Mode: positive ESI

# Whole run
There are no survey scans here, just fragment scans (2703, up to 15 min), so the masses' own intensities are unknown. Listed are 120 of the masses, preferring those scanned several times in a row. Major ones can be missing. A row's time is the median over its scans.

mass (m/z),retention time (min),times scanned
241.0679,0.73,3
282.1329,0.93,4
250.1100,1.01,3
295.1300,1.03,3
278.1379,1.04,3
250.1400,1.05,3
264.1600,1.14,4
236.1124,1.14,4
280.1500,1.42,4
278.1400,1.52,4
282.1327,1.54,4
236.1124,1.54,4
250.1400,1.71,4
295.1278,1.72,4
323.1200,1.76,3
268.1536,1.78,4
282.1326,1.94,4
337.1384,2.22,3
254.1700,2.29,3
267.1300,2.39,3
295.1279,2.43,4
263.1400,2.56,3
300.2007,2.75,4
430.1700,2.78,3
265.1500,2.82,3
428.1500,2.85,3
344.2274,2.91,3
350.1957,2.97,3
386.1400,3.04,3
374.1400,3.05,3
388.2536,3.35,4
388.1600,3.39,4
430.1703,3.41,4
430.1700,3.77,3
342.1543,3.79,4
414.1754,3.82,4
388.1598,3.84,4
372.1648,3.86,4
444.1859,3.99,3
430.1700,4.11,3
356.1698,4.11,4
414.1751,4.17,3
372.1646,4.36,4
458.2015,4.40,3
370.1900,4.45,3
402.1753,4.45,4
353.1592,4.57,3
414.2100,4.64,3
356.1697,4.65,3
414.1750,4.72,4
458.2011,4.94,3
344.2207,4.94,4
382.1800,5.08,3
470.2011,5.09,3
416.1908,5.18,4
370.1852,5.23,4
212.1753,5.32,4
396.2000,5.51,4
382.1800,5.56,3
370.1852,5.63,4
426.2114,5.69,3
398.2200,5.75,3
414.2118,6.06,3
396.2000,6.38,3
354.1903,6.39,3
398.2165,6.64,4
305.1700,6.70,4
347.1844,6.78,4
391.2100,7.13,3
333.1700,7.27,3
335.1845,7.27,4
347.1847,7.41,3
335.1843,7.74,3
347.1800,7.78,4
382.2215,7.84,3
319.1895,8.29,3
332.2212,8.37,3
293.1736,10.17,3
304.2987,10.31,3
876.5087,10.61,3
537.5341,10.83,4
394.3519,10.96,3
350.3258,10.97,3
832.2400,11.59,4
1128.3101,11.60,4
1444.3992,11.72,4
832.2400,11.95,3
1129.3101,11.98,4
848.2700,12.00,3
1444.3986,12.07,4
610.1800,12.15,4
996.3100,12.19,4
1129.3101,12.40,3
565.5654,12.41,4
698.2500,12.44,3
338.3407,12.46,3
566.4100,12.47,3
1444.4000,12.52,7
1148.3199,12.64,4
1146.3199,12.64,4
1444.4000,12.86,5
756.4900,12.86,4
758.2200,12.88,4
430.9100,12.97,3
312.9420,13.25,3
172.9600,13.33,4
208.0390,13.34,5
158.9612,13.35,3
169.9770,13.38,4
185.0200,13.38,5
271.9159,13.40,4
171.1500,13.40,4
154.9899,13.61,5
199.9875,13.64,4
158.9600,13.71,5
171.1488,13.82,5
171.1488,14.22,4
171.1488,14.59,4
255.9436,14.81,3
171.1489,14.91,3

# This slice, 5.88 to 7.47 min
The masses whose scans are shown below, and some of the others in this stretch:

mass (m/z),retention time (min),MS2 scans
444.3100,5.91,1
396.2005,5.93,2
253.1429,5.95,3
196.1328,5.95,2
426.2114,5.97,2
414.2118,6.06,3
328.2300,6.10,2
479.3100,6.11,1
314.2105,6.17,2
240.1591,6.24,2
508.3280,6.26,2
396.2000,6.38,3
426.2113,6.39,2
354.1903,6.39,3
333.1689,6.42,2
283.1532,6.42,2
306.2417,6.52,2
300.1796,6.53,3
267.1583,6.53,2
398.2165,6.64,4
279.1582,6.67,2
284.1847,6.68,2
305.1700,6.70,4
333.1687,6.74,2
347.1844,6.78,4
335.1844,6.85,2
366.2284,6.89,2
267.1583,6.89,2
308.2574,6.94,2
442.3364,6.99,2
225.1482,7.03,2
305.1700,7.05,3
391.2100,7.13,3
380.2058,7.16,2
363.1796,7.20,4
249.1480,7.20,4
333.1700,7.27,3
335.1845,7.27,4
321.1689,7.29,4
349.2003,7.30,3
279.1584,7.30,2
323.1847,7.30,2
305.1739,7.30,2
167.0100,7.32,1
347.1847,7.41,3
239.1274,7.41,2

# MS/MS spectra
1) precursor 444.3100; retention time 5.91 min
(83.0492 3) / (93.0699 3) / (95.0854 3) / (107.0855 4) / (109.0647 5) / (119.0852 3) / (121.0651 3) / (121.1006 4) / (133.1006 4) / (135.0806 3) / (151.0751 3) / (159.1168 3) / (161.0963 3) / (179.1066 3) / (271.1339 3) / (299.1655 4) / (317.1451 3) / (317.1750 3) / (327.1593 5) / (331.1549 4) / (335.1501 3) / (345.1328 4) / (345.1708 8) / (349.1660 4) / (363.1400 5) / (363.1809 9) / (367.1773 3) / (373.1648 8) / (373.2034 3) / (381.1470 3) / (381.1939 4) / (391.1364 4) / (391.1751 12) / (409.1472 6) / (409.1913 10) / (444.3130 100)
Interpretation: Fragments with one fitting formula: 159.1168 C12H15+, 151.0751 C9H11O2+, 135.0806 C9H11O+, 119.0852 C9H11+, 109.0647 C7H9O+, 107.0855 C8H11+, 95.0854 C7H11+, 93.0699 C7H9+, 83.0492 C5H7O+. No confident formula. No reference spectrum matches.

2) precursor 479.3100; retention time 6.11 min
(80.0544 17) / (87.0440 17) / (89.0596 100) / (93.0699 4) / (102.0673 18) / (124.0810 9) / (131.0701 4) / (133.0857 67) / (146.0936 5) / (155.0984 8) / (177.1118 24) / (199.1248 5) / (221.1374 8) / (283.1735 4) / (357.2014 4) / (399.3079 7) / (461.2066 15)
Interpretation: Fragments with one fitting formula: 89.0596 C4H9O2+, 87.0440 C4H7O2+. Often a marker: 89.0596 (polyethylene glycol unit); isomers are possible. Candidate ion formulas, none certain: C26H43N2O6+, score 0.27. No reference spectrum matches.

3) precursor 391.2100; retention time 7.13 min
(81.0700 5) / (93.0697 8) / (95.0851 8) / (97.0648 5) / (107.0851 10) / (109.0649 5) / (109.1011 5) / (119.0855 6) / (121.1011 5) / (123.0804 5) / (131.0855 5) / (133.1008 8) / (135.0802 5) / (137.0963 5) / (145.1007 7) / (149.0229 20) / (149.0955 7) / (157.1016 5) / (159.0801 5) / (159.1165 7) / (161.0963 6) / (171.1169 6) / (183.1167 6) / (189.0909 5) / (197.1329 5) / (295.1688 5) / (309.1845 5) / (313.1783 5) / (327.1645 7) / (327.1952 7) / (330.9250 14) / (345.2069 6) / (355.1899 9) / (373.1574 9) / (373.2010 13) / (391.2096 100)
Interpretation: C22H31O6+; most likely C22H30O6 as [M+H]+. No structure assigned.
Possible structures for C22H30O6 [M+H]+ (probability): Neoquassin, COC1=CC(C)C2CC3OC(O)CC4C(C)=C(OC)C(=O)C(C2(C)C1=O)C34C (0.37); CCOC1OC(=O)C23CCC(C)C(C)(CCC4=CC(=O)OC4)C2CCC2OC213 (0.13); Picrasin D, COC1=CC(C)C2CC3OC(=O)CC4C(C)C5OCOC5C(C2(C)C1=O)C34C (0.09); CC1C(=O)C2(C)CCC34CCCCCC3C(O)C3(O4)OC4(CCC(=O)O4)C1C23 (0.03); something else (0.38)
Fragment ions: 81.0700 C6H9+; 93.0697 C7H9+; 95.0851 C7H11+; 97.0648 C6H9O+; 107.0851 C8H11+; 109.0649 C7H9O+; 109.1011 C8H13+; 119.0855 C9H11+; 123.0804 C8H11O+; 131.0855 C10H11+; 135.0802 C9H11O+; 137.0963 C9H13O+; 149.0229 C8H5O3+; 149.0955 C10H13O+; 157.1016 C12H13+; 159.0801 C11H11O+; 159.1165 C12H15+; 161.0963 C11H13O+; 171.1169 C13H15+; 183.1167 C14H15+; 189.0909 C12H13O2+; 295.1688 C20H23O2+; 309.1845 C21H25O2+; 313.1783 C20H25O3+ loss of C2H6O3; 327.1952 C21H27O3+ loss of CH2O2 + H2O; 355.1899 C22H27O4+ loss of 2 H2O; 373.2010 C22H29O5+ loss of H2O; 391.2096 precursor

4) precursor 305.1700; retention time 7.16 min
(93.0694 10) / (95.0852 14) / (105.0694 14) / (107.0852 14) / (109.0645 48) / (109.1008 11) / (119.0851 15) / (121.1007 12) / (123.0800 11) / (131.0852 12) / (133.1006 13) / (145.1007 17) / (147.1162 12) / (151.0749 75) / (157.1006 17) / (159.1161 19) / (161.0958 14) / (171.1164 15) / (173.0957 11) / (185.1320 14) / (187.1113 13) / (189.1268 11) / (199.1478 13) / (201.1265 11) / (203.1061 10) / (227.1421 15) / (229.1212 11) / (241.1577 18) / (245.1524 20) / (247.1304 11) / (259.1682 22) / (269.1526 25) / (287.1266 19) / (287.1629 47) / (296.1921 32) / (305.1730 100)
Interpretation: Reads as calcium adduct ion (CaC13H31NO2S+).

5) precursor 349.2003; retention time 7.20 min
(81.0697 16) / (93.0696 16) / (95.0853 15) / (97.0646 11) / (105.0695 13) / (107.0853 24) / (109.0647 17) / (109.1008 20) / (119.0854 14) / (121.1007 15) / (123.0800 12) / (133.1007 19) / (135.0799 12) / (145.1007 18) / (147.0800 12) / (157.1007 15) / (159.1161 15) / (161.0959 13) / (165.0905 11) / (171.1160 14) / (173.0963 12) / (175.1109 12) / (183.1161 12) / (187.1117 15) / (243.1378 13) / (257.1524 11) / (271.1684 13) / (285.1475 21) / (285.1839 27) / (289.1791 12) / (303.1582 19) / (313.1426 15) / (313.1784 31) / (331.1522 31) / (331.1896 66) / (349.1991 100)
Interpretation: C20H29O5+; most likely C20H28O5 as [M+H]+. No structure assigned.
Fragment ions: 81.0697 C6H9+; 93.0696 C7H9+; 95.0853 C7H11+; 97.0646 C6H9O+; 105.0695 C8H9+; 107.0853 C8H11+; 109.0647 C7H9O+; 109.1008 C8H13+; 119.0854 C9H11+; 123.0800 C8H11O+; 135.0799 C9H11O+; 147.0800 C10H11O+; 157.1007 C12H13+; 159.1161 C12H15+; 161.0959 C11H13O+; 165.0905 C10H13O2+; 171.1160 C13H15+; 173.0963 C12H13O+; 175.1109 C12H15O+; 183.1161 C14H15+; 187.1117 C13H15O+; 243.1378 C16H19O2+; 257.1524 C17H21O2+ loss of C3H8O3; 271.1684 C18H23O2+ loss of C2H6O3; 285.1475 C18H21O3+; 285.1839 C19H25O2+ loss of CH2O2 + H2O; 289.1791 C18H25O3+ loss of C2H4O2; 303.1582 C18H23O4+ loss of C2H6O; 313.1784 C20H25O3+ loss of 2 H2O; 331.1896 C20H27O4+ loss of H2O; 349.1991 precursor

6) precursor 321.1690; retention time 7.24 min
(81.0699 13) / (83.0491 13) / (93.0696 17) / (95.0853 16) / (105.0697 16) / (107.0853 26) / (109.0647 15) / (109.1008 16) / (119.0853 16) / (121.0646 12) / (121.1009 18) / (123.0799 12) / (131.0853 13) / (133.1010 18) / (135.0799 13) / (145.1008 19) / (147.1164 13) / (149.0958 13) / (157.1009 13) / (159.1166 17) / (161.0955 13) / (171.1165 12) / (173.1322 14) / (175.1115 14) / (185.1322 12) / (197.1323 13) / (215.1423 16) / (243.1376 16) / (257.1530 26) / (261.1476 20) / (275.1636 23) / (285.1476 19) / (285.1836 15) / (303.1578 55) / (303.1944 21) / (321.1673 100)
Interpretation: C18H25O5+; most likely C18H24O5 as [M+H]+. No structure assigned.
Fragment ions: 81.0699 C6H9+; 83.0491 C5H7O+; 93.0696 C7H9+; 95.0853 C7H11+; 105.0697 C8H9+; 107.0853 C8H11+; 109.0647 C7H9O+; 109.1008 C8H13+; 119.0853 C9H11+; 121.0646 C8H9O+; 123.0799 C8H11O+; 131.0853 C10H11+; 135.0799 C9H11O+; 147.1164 C11H15+; 149.0958 C10H13O+; 157.1009 C12H13+; 159.1166 C12H15+; 161.0955 C11H13O+; 171.1165 C13H15+; 173.1322 C13H17+; 175.1115 C12H15O+; 185.1322 C14H17+; 197.1323 C15H17+; 215.1423 C15H19O+; 243.1376 C16H19O2+ loss of C2H6O3; 257.1530 C17H21O2+ loss of CH2O2 + H2O; 261.1476 C16H21O3+ loss of C2H4O2; 275.1636 C17H23O3+ loss of CH2O2; 285.1476 C18H21O3+ loss of 2 H2O; 303.1578 C18H23O4+ loss of H2O; 321.1673 precursor

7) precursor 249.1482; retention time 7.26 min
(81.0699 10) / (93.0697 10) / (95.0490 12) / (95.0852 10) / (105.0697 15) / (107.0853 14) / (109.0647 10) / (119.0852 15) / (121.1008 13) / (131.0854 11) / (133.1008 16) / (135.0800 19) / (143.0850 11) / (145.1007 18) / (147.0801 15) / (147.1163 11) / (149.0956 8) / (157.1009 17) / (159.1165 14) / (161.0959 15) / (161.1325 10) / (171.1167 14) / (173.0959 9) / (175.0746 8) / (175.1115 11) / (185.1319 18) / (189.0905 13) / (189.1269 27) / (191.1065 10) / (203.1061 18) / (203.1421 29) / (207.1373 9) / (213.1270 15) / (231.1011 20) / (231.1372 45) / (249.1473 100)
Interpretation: C15H21O3+; most likely C15H20O3 as [M+H]+. No structure assigned. Likely class: Prenol lipids.
Fragment ions: 81.0699 C6H9+; 93.0697 C7H9+; 95.0490 C6H7O+; 95.0852 C7H11+; 105.0697 C8H9+; 107.0853 C8H11+; 109.0647 C7H9O+; 119.0852 C9H11+; 131.0854 C10H11+; 135.0800 C9H11O+; 143.0850 C11H11+; 147.0801 C10H11O+; 147.1163 C11H15+; 149.0956 C10H13O+; 157.1009 C12H13+ loss of C3H8O3; 159.1165 C12H15+ loss of C3H6O3; 161.0959 C11H13O+ loss of C4H8O2; 161.1325 C12H17+ loss of C3H4O3; 171.1167 C13H15+ loss of C2H6O3; 173.0959 C12H13O+ loss of C3H8O2; 175.0746 C11H11O2+ loss of C4H10O; 175.1115 C12H15O+ loss of C3H6O2; 185.1319 C14H17+ loss of CH2O2 + H2O; 189.0905 C12H13O2+ loss of C3H8O; 189.1269 C13H17O+ loss of C2H4O2; 191.1065 C12H15O2+ loss of C3H6O; 203.1061 C13H15O2+ loss of C2H6O; 203.1421 C14H19O+ loss of CH2O2; 207.1373 C13H19O2+ loss of C2H2O; 213.1270 C15H17O+ loss of 2 H2O; 231.1372 C15H19O2+ loss of H2O; 249.1473 precursor

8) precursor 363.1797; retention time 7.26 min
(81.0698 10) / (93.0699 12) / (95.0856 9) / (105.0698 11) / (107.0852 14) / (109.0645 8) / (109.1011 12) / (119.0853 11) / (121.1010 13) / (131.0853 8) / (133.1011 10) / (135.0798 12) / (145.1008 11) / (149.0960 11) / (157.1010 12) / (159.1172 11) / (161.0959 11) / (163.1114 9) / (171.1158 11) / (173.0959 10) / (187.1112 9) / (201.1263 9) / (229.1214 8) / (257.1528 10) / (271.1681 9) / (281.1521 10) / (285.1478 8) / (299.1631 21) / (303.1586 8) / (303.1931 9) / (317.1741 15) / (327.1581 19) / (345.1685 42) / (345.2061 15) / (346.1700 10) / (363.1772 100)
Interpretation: Ion formula C20H27O6+; adduct and structure open.
Fragment ions: 81.0698 C6H9+; 93.0699 C7H9+; 95.0856 C7H11+; 105.0698 C8H9+; 107.0852 C8H11+; 109.0645 C7H9O+; 109.1011 C8H13+; 119.0853 C9H11+; 131.0853 C10H11+; 135.0798 C9H11O+; 149.0960 C10H13O+; 157.1010 C12H13+; 159.1172 C12H15+; 161.0959 C11H13O+; 163.1114 C11H15O+; 171.1158 C13H15+; 173.0959 C12H13O+; 187.1112 C13H15O+; 201.1263 C14H17O+; 229.1214 C15H17O2+; 257.1528 C17H21O2+; 271.1681 C18H23O2+ loss of C2H4O4; 281.1521 C19H21O2+; 285.1478 C18H21O3+ loss of C2H6O3; 299.1631 C19H23O3+ loss of CH2O2 + H2O; 303.1586 C18H23O4+ loss of C2H4O2; 317.1741 C19H25O4+ loss of CH2O2; 327.1581 C20H23O4+ loss of 2 H2O; 345.1685 C20H25O5+ loss of H2O; 363.1772 precursor

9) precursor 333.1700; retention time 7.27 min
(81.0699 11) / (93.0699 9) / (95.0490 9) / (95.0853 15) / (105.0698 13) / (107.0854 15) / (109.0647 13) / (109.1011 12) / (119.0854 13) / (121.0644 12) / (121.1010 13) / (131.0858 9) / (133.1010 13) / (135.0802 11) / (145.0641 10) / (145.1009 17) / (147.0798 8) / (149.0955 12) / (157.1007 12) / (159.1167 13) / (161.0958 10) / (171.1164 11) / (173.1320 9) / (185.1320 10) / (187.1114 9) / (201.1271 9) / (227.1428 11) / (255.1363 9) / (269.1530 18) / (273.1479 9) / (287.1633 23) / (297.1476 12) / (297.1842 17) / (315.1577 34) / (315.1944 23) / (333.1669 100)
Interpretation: Ion formula C19H25O5+; adduct and structure open.
Fragment ions: 81.0699 C6H9+; 93.0699 C7H9+; 95.0490 C6H7O+; 95.0853 C7H11+; 105.0698 C8H9+; 107.0854 C8H11+; 109.0647 C7H9O+; 109.1011 C8H13+; 119.0854 C9H11+; 121.0644 C8H9O+; 131.0858 C10H11+; 135.0802 C9H11O+; 145.0641 C10H9O+; 147.0798 C10H11O+; 149.0955 C10H13O+; 157.1007 C12H13+; 159.1167 C12H15+; 161.0958 C11H13O+; 171.1164 C13H15+; 173.1320 C13H17+; 185.1320 C14H17+; 187.1114 C13H15O+; 201.1271 C14H17O+; 227.1428 C16H19O+; 255.1363 C17H19O2+ loss of C2H6O3; 269.1530 C18H21O2+ loss of CH2O2 + H2O; 273.1479 C17H21O3+ loss of C2H4O2; 287.1633 C18H23O3+ loss of CH2O2; 297.1476 C19H21O3+ loss of 2 H2O; 315.1577 C19H23O4+ loss of H2O; 333.1669 precursor

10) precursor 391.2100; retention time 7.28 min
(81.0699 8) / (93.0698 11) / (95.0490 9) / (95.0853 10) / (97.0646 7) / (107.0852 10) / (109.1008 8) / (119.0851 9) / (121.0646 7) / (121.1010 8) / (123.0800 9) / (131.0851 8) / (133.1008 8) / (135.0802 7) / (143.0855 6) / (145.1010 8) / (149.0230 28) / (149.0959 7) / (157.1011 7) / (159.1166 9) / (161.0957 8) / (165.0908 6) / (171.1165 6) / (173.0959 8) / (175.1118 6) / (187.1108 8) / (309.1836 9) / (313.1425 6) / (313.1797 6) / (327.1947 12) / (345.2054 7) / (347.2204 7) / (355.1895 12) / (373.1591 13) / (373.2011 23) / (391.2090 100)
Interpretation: C22H31O6+; most likely C22H30O6 as [M+H]+. No structure assigned.
Fragment ions: 81.0699 C6H9+; 93.0698 C7H9+; 95.0490 C6H7O+; 95.0853 C7H11+; 97.0646 C6H9O+; 107.0852 C8H11+; 109.1008 C8H13+; 119.0851 C9H11+; 121.0646 C8H9O+; 123.0800 C8H11O+; 131.0851 C10H11+; 135.0802 C9H11O+; 143.0855 C11H11+; 149.0230 C8H5O3+; 149.0959 C10H13O+; 157.1011 C12H13+; 159.1166 C12H15+; 161.0957 C11H13O+; 165.0908 C10H13O2+; 171.1165 C13H15+; 173.0959 C12H13O+; 175.1118 C12H15O+; 187.1108 C13H15O+; 309.1836 C21H25O2+; 313.1425 C19H21O4+; 313.1797 C20H25O3+ loss of C2H6O3; 327.1947 C21H27O3+ loss of CH2O2 + H2O; 345.2054 C21H29O4+ loss of CH2O2; 347.2204 C21H31O4+ loss of CO2; 355.1895 C22H27O4+ loss of 2 H2O; 373.2011 C22H29O5+ loss of H2O; 391.2090 precursor

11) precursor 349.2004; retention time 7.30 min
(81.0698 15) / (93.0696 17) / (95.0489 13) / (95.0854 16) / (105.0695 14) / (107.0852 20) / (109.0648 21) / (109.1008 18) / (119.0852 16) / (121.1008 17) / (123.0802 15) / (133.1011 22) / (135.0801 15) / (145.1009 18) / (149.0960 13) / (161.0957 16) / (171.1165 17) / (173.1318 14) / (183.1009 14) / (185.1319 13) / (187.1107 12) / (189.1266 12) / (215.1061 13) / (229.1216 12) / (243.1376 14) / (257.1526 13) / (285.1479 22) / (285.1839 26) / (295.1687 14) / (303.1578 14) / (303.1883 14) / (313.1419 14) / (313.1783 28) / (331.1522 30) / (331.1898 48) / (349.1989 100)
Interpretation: C20H29O5+; most likely C20H28O5 as [M+H]+. No structure assigned.
Fragment ions: 81.0698 C6H9+; 93.0696 C7H9+; 95.0489 C6H7O+; 95.0854 C7H11+; 105.0695 C8H9+; 107.0852 C8H11+; 109.0648 C7H9O+; 109.1008 C8H13+; 119.0852 C9H11+; 123.0802 C8H11O+; 135.0801 C9H11O+; 149.0960 C10H13O+; 161.0957 C11H13O+; 171.1165 C13H15+; 173.1318 C13H17+; 183.1009 C10H15O3+; 185.1319 C14H17+; 187.1107 C13H15O+; 189.1266 C13H17O+; 215.1061 C14H15O2+; 229.1216 C15H17O2+; 243.1376 C16H19O2+; 257.1526 C17H21O2+ loss of C3H8O3; 285.1479 C18H21O3+; 285.1839 C19H25O2+ loss of CH2O2 + H2O; 295.1687 C20H23O2+ loss of 3 H2O; 303.1578 C18H23O4+ loss of C2H6O; 313.1783 C20H25O3+ loss of 2 H2O; 331.1898 C20H27O4+ loss of H2O; 349.1989 precursor

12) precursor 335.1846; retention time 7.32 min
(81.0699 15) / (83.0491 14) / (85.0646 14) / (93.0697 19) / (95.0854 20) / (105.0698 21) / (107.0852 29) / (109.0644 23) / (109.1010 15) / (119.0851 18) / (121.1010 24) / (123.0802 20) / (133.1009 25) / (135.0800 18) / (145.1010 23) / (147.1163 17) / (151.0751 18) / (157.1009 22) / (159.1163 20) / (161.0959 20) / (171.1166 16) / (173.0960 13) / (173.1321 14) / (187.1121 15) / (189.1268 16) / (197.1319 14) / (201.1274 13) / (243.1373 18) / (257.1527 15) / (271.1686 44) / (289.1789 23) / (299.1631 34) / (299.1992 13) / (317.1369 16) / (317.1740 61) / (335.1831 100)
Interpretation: Ion formula C19H27O5+; adduct and structure open.
Fragment ions: 81.0699 C6H9+; 83.0491 C5H7O+; 85.0646 C5H9O+; 93.0697 C7H9+; 95.0854 C7H11+; 105.0698 C8H9+; 107.0852 C8H11+; 109.0644 C7H9O+; 109.1010 C8H13+; 119.0851 C9H11+; 123.0802 C8H11O+; 135.0800 C9H11O+; 147.1163 C11H15+; 151.0751 C9H11O2+; 157.1009 C12H13+; 159.1163 C12H15+; 161.0959 C11H13O+; 171.1166 C13H15+; 173.0960 C12H13O+; 173.1321 C13H17+; 187.1121 C13H15O+; 189.1268 C13H17O+; 197.1319 C15H17+; 201.1274 C14H17O+; 243.1373 C16H19O2+ loss of C3H8O3; 257.1527 C17H21O2+ loss of C2H6O3; 271.1686 C18H23O2+ loss of CH2O2 + H2O; 289.1789 C18H25O3+ loss of CH2O2; 299.1631 C19H23O3+ loss of 2 H2O; 317.1740 C19H25O4+ loss of H2O; 335.1831 precursor

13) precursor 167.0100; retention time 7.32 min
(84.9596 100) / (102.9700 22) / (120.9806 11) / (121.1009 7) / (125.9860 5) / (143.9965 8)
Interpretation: Reads as calcium adduct ion (CaC3H8N2O2Na+).

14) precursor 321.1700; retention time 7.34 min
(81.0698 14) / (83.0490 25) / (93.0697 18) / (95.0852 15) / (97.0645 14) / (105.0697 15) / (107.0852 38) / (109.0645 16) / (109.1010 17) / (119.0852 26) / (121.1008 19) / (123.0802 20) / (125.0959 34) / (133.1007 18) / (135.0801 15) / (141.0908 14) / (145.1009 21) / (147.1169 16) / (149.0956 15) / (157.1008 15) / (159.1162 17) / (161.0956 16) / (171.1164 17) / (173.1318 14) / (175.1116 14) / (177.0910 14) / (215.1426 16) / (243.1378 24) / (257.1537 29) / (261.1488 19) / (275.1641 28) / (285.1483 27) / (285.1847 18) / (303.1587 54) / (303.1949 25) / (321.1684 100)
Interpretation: C18H25O5+; most likely C18H24O5 as [M+H]+. No structure assigned.
Fragment ions: 81.0698 C6H9+; 83.0490 C5H7O+; 93.0697 C7H9+; 95.0852 C7H11+; 97.0645 C6H9O+; 105.0697 C8H9+; 107.0852 C8H11+; 109.0645 C7H9O+; 109.1010 C8H13+; 119.0852 C9H11+; 123.0802 C8H11O+; 125.0959 C8H13O+; 135.0801 C9H11O+; 141.0908 C8H13O2+; 147.1169 C11H15+; 149.0956 C10H13O+; 157.1008 C12H13+; 159.1162 C12H15+; 161.0956 C11H13O+; 171.1164 C13H15+; 173.1318 C13H17+; 175.1116 C12H15O+; 177.0910 C11H13O2+; 215.1426 C15H19O+; 243.1378 C16H19O2+ loss of C2H6O3; 257.1537 C17H21O2+ loss of CH2O2 + H2O; 261.1488 C16H21O3+ loss of C2H4O2; 275.1641 C17H23O3+ loss of CH2O2; 285.1483 C18H21O3+ loss of 2 H2O; 303.1587 C18H23O4+ loss of H2O; 321.1684 precursor

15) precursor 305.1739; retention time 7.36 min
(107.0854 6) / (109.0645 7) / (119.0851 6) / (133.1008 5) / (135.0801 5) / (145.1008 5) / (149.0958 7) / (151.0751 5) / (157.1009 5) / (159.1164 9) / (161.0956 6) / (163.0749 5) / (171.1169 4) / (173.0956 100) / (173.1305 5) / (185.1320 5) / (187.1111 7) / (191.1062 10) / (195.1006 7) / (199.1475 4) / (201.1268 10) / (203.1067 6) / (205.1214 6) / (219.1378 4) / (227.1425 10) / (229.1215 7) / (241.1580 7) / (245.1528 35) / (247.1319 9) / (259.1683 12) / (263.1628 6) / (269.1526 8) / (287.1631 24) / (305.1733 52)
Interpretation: Ion formula C18H25O4+; adduct and structure open.
Fragment ions: 107.0854 C8H11+; 109.0645 C7H9O+; 119.0851 C9H11+; 135.0801 C9H11O+; 149.0958 C10H13O+; 151.0751 C9H11O2+; 157.1009 C12H13+; 159.1164 C12H15+; 161.0956 C11H13O+; 163.0749 C10H11O2+; 171.1169 C13H15+; 173.0956 C12H13O+; 185.1320 C14H17+; 187.1111 C13H15O+; 191.1062 C12H15O2+; 195.1006 C11H15O3+; 199.1475 C15H19+; 201.1268 C14H17O+; 203.1067 C13H15O2+; 205.1214 C13H17O2+; 219.1378 C14H19O2+ loss of C4H6O2; 227.1425 C16H19O+ loss of C2H6O3; 229.1215 C15H17O2+ loss of C3H8O2; 241.1580 C17H21O+ loss of CH2O2 + H2O; 245.1528 C16H21O2+ loss of C2H4O2; 247.1319 C15H19O3+ loss of C3H6O; 259.1683 C17H23O2+ loss of CH2O2; 263.1628 C16H23O3+ loss of C2H2O; 269.1526 C18H21O2+ loss of 2 H2O; 287.1631 C18H23O3+ loss of H2O; 305.1733 precursor

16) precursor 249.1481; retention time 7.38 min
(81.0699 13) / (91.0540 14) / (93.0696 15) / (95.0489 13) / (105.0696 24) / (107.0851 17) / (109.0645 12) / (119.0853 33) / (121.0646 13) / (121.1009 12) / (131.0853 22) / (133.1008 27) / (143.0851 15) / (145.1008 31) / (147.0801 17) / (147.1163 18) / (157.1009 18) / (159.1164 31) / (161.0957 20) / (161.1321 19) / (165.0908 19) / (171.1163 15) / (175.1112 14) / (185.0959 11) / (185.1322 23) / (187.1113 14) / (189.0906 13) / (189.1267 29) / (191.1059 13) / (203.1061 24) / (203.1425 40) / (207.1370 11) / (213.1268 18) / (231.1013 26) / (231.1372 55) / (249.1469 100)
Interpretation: Ion formula C15H21O3+; adduct and structure open.
Fragment ions: 81.0699 C6H9+; 91.0540 C7H7+; 93.0696 C7H9+; 95.0489 C6H7O+; 105.0696 C8H9+; 107.0851 C8H11+; 109.0645 C7H9O+; 119.0853 C9H11+; 121.0646 C8H9O+; 131.0853 C10H11+; 143.0851 C11H11+; 147.0801 C10H11O+; 147.1163 C11H15+; 157.1009 C12H13+ loss of C3H8O3; 159.1164 C12H15+ loss of C3H6O3; 161.0957 C11H13O+ loss of C4H8O2; 161.1321 C12H17+ loss of C3H4O3; 165.0908 C10H13O2+ loss of C5H8O; 171.1163 C13H15+ loss of C2H6O3; 175.1112 C12H15O+ loss of C3H6O2; 185.0959 C13H13O+; 185.1322 C14H17+ loss of CH2O2 + H2O; 187.1113 C13H15O+ loss of C2H6O2; 189.0906 C12H13O2+ loss of C3H8O; 189.1267 C13H17O+ loss of C2H4O2; 191.1059 C12H15O2+ loss of C3H6O; 203.1061 C13H15O2+ loss of C2H6O; 203.1425 C14H19O+ loss of CH2O2; 207.1370 C13H19O2+ loss of C2H2O; 213.1268 C15H17O+ loss of 2 H2O; 231.1372 C15H19O2+ loss of H2O; 249.1469 precursor

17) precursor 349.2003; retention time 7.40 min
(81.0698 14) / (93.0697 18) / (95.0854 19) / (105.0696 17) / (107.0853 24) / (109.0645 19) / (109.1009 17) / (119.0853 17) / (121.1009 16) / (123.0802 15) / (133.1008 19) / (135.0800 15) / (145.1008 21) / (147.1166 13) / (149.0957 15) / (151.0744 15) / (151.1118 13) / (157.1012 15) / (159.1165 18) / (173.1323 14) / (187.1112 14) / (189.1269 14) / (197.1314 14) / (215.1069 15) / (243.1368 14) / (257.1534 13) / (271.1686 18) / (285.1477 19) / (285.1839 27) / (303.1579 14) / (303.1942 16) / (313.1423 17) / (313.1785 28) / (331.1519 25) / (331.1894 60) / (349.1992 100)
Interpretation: C20H29O5+; most likely C20H28O5 as [M+H]+. No structure assigned.
Fragment ions: 81.0698 C6H9+; 93.0697 C7H9+; 95.0854 C7H11+; 105.0696 C8H9+; 107.0853 C8H11+; 109.0645 C7H9O+; 109.1009 C8H13+; 119.0853 C9H11+; 123.0802 C8H11O+; 135.0800 C9H11O+; 147.1166 C11H15+; 149.0957 C10H13O+; 151.0744 C9H11O2+; 151.1118 C10H15O+; 157.1012 C12H13+; 159.1165 C12H15+; 173.1323 C13H17+; 187.1112 C13H15O+; 189.1269 C13H17O+; 197.1314 C15H17+; 215.1069 C14H15O2+; 243.1368 C16H19O2+; 257.1534 C17H21O2+ loss of C3H8O3; 271.1686 C18H23O2+ loss of C2H6O3; 285.1477 C18H21O3+; 285.1839 C19H25O2+ loss of CH2O2 + H2O; 303.1579 C18H23O4+ loss of C2H6O; 303.1942 C19H27O3+ loss of CH2O2; 313.1785 C20H25O3+ loss of 2 H2O; 331.1894 C20H27O4+ loss of H2O; 349.1992 precursor

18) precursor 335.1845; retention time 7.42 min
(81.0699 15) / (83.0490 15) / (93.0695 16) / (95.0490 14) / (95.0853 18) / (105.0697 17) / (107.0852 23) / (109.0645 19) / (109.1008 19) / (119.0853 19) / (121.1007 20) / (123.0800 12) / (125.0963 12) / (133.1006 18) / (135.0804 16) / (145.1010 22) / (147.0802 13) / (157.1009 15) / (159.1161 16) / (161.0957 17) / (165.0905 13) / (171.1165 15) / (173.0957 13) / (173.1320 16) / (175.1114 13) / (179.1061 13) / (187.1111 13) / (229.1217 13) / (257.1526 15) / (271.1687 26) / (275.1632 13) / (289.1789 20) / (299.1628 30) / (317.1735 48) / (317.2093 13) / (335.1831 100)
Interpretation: Ion formula C19H27O5+; adduct and structure open.
Fragment ions: 81.0699 C6H9+; 83.0490 C5H7O+; 93.0695 C7H9+; 95.0490 C6H7O+; 95.0853 C7H11+; 105.0697 C8H9+; 107.0852 C8H11+; 109.0645 C7H9O+; 109.1008 C8H13+; 119.0853 C9H11+; 123.0800 C8H11O+; 125.0963 C8H13O+; 135.0804 C9H11O+; 147.0802 C10H11O+; 157.1009 C12H13+; 159.1161 C12H15+; 161.0957 C11H13O+; 165.0905 C10H13O2+; 171.1165 C13H15+; 173.0957 C12H13O+; 173.1320 C13H17+; 175.1114 C12H15O+; 179.1061 C11H15O2+; 187.1111 C13H15O+; 229.1217 C15H17O2+; 257.1526 C17H21O2+ loss of C2H6O3; 271.1687 C18H23O2+ loss of CH2O2 + H2O; 275.1632 C17H23O3+ loss of C2H4O2; 289.1789 C18H25O3+ loss of CH2O2; 299.1628 C19H23O3+ loss of 2 H2O; 317.1735 C19H25O4+ loss of H2O; 335.1831 precursor

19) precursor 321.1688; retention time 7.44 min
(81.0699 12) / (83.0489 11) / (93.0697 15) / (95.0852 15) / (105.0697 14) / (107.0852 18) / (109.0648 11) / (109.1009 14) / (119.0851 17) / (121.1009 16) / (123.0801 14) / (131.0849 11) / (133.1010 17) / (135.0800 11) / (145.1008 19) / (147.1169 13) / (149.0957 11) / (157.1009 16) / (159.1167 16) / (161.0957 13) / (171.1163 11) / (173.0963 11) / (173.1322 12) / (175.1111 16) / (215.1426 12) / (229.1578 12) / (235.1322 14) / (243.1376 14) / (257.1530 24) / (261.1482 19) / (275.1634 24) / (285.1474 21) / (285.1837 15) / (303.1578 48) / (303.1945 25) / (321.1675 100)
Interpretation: C18H25O5+; most likely C18H24O5 as [M+H]+. No structure assigned.
Fragment ions: 81.0699 C6H9+; 83.0489 C5H7O+; 93.0697 C7H9+; 95.0852 C7H11+; 105.0697 C8H9+; 107.0852 C8H11+; 109.0648 C7H9O+; 109.1009 C8H13+; 119.0851 C9H11+; 123.0801 C8H11O+; 131.0849 C10H11+; 135.0800 C9H11O+; 147.1169 C11H15+; 149.0957 C10H13O+; 157.1009 C12H13+; 159.1167 C12H15+; 161.0957 C11H13O+; 171.1163 C13H15+; 173.0963 C12H13O+; 173.1322 C13H17+; 175.1111 C12H15O+; 215.1426 C15H19O+; 229.1578 C16H21O+ loss of C2H4O4; 235.1322 C14H19O3+ loss of C4H6O2; 243.1376 C16H19O2+ loss of C2H6O3; 257.1530 C17H21O2+ loss of CH2O2 + H2O; 261.1482 C16H21O3+ loss of C2H4O2; 275.1634 C17H23O3+ loss of CH2O2; 285.1474 C18H21O3+ loss of 2 H2O; 303.1578 C18H23O4+ loss of H2O; 321.1675 precursor

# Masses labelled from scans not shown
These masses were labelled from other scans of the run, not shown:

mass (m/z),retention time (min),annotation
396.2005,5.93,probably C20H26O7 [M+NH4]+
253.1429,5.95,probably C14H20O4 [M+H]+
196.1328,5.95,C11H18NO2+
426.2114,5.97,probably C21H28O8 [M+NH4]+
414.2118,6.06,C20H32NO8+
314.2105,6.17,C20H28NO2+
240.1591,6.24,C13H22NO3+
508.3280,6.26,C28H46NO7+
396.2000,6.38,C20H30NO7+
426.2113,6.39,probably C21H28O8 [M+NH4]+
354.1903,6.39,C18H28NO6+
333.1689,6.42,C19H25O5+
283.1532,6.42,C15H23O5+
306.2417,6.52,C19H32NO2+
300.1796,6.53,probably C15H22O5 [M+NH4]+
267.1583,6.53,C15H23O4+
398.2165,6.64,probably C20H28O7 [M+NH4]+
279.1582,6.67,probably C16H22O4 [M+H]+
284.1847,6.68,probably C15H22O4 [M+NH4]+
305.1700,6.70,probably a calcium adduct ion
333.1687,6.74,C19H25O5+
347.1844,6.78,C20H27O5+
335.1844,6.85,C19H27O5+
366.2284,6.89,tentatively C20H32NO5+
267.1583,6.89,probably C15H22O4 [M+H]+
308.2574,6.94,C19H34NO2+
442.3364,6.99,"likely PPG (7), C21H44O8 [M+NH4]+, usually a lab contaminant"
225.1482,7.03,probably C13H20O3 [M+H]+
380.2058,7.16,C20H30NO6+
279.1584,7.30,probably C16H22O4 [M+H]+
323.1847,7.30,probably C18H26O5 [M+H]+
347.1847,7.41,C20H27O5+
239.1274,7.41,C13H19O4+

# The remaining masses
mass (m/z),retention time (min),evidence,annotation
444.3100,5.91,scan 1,unlabelled
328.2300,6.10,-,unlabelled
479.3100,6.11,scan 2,unlabelled
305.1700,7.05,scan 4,probably a calcium adduct ion
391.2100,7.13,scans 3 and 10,probably C22H30O6 [M+H]+
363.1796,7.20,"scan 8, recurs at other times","C20H27O6+ (perhaps background, or a peak's tail)"
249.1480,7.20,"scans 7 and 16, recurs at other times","probably C15H20O3 [M+H]+ (perhaps background, or a peak's tail)"
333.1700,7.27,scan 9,C19H25O5+
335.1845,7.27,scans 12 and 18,C19H27O5+
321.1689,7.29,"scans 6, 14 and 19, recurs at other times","probably C18H24O5 [M+H]+ (perhaps background, or a peak's tail)"
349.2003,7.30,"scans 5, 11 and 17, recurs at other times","probably C20H28O5 [M+H]+ (perhaps background, or a peak's tail)"
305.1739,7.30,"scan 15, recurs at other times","C18H25O4+ (perhaps background, or a peak's tail)"
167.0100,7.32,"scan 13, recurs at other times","probably a calcium adduct ion (perhaps background, or a peak's tail)"